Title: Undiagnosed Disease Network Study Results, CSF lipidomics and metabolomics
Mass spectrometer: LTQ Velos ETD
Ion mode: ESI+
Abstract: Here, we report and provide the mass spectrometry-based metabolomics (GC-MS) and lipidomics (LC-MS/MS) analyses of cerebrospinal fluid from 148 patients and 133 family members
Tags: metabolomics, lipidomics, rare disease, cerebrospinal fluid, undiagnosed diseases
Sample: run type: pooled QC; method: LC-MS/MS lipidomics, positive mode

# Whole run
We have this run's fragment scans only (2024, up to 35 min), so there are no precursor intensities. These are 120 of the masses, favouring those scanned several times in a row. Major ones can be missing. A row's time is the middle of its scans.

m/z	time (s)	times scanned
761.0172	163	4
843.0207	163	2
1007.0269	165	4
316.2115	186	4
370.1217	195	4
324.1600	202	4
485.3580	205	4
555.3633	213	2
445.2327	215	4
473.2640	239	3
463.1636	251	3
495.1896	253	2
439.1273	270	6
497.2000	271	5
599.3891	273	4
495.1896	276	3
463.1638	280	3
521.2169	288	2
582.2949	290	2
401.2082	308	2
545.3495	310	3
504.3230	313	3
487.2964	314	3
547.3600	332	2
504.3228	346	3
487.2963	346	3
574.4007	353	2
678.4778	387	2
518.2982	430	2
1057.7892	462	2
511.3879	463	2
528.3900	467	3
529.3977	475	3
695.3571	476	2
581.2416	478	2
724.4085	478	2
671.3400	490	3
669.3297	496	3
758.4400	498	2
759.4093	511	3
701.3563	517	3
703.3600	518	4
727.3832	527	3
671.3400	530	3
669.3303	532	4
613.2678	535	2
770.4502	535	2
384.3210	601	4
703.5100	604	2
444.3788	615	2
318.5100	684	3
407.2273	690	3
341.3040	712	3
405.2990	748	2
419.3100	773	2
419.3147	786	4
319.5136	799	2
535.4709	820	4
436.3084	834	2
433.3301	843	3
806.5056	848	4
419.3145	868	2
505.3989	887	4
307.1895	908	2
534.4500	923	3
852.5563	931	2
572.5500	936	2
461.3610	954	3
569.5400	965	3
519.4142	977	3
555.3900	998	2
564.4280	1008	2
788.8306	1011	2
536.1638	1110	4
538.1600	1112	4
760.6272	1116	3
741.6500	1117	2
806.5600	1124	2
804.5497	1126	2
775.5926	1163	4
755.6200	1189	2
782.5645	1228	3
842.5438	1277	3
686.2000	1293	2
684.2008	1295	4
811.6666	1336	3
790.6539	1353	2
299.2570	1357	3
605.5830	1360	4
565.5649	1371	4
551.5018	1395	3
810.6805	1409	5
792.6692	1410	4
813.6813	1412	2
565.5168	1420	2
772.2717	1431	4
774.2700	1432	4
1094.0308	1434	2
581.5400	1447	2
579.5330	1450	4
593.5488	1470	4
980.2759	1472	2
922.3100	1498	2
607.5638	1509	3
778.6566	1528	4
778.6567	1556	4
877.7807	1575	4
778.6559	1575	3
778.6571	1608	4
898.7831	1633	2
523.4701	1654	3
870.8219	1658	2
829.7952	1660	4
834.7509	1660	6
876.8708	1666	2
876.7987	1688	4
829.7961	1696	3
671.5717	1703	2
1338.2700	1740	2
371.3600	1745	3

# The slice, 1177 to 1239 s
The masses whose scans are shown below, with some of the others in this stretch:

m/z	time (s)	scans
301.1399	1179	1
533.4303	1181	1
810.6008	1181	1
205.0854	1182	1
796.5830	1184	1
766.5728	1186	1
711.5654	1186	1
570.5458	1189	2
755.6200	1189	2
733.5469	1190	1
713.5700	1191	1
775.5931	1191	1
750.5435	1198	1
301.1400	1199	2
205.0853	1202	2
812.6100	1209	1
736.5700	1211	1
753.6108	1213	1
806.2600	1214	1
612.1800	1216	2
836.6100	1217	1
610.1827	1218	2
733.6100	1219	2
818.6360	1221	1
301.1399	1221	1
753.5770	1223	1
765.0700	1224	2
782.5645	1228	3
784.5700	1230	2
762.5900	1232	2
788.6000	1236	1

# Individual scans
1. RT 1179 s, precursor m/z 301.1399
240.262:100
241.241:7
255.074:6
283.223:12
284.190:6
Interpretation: The ion is C16H22NaO4+. This ion alone may not settle the call.

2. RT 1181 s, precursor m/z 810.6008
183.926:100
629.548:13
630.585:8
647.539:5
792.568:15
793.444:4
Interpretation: Ion formula probably C46H85NO8P+. This scan alone may not settle the call. Some main peaks are unassigned, so the spectrum may be mixed.

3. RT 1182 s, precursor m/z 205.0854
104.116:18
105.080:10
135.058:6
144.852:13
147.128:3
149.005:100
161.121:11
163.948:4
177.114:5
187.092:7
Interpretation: Ion formula probably C12H13O3+. This scan alone may not settle the call. Some main peaks are unassigned, so the spectrum may be mixed.

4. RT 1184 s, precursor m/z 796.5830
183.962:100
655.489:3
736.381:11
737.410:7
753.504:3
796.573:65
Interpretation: Ion formula probably C45H83NO8P+. Some main peaks are unassigned, so the spectrum may be mixed.

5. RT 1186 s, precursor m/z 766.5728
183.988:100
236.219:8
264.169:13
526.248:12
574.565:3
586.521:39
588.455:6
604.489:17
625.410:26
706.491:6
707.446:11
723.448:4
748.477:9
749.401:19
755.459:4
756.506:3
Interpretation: Ion formula probably C44H81NO7P+.

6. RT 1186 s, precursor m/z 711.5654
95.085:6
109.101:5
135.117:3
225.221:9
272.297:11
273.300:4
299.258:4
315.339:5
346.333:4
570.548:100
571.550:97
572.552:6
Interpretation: Neutral losses: C2H8NO4P to 570.548. Low-mass fragments fit 95.085 C7H11+. No formula scored well. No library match.

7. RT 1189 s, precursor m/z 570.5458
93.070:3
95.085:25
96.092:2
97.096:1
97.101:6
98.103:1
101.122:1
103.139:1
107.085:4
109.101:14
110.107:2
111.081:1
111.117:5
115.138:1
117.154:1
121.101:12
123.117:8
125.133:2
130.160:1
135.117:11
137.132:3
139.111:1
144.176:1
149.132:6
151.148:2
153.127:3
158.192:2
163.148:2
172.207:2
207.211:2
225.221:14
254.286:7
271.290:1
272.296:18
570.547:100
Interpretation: Low-mass fragments fit 163.148 C12H19+, 153.127 C10H17O+, 151.148 C11H19+, 149.132 C11H17+, 137.132 C10H17+, 135.117 C10H15+, 125.133 C9H17+, 123.117 C9H15+, 121.101 C9H13+, 111.117 C8H15+, 109.101 C8H13+, 107.085 C8H11+, 97.101 C7H13+, 95.085 C7H11+, 93.070 C7H9+. No formula scored well. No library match.

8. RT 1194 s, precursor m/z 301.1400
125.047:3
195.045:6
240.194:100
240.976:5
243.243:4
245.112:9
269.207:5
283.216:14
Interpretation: The ion is C16H22NaO4+. This ion alone may not settle the call.

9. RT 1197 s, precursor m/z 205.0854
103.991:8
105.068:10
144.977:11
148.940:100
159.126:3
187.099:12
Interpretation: Ion formula probably C12H13O3+. This scan alone may not settle the call. Some main peaks are unassigned, so the spectrum may be mixed.

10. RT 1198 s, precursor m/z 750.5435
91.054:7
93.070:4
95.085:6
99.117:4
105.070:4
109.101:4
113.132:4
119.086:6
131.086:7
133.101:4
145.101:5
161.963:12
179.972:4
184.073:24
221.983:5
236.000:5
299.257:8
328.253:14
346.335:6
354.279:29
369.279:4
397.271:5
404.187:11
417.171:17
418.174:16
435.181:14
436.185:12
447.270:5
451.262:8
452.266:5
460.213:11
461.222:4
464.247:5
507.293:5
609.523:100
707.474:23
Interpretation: Ion formula probably C43H77NO7P+. Confidence 0.77. Class: Glycerophospholipids.
Fragment ions: m/z 91.054 C7H7+ | m/z 93.070 C7H9+ | m/z 95.085 C7H11+ | m/z 99.117 C7H15+ | m/z 109.101 C8H13+ | m/z 113.132 C8H17+ | m/z 119.086 C9H11+ | m/z 131.086 C10H11+ | m/z 145.101 C11H13+ | m/z 184.073 C5H15NO4P+ | m/z 299.257 C18H35O3+ | m/z 354.279 C24H36NO+ | m/z 397.271 C19H42O6P+ | m/z 451.262 C25H40O5P+ | m/z 609.523 C41H69O3+

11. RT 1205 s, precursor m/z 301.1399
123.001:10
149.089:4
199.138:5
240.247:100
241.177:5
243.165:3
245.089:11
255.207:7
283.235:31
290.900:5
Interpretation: Ion formula probably C16H22NaO4+. This ion alone may not settle the call.

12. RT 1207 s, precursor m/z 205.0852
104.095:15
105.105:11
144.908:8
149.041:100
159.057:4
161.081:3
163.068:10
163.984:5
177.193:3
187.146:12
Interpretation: Reads as siloxane background ion. Confidence 0.95.

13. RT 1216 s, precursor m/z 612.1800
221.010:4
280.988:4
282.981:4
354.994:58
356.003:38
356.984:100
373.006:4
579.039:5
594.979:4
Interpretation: Reads as siloxane background ion. This scan alone may not settle the call. Confidence 0.93.

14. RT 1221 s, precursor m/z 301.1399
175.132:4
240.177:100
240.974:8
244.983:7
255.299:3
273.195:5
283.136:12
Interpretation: The ion is C16H22NaO4+. This ion alone may not settle the call.

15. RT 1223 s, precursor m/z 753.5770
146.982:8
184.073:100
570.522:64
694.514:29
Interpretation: No formula scored well. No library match. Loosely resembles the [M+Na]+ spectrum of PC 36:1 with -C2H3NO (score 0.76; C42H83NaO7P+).

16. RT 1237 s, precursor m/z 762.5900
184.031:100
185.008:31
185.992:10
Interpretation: Ion formula probably C42H83NO8P+. What was isolated is the M+2 isotope of that ion. Confidence 0.57.

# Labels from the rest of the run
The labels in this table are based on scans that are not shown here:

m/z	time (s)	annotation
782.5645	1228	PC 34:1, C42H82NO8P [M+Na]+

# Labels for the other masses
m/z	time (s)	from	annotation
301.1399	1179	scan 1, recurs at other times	probably C16H22NaO4+ (perhaps background, or a peak's tail)
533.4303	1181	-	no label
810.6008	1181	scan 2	tentatively C46H85NO8P+ (the spectrum may be mixed)
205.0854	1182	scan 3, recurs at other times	tentatively C12H13O3+ (the spectrum may be mixed) (perhaps background, or a peak's tail)
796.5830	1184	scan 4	tentatively C45H83NO8P+ (the spectrum may be mixed)
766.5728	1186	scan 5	tentatively C44H81NO7P+
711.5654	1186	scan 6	no label
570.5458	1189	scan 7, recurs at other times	no label (perhaps background, or a peak's tail)
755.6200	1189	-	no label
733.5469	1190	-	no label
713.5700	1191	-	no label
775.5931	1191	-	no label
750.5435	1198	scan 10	tentatively C43H77NO7P+
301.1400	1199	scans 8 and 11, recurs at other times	probably C16H22NaO4+ (perhaps background, or a peak's tail)
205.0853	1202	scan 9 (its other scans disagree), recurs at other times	tentatively C12H13O3+ (the spectrum may be mixed) (perhaps background, or a peak's tail)
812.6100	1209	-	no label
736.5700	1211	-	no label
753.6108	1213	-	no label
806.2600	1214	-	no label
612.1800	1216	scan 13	probably a siloxane background ion
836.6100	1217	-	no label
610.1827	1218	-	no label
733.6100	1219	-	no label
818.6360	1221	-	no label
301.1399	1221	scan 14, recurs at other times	probably C16H22NaO4+ (perhaps background, or a peak's tail)
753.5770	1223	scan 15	no label
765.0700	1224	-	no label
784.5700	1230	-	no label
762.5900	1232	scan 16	perhaps an isotope peak of C42H83NO8P+
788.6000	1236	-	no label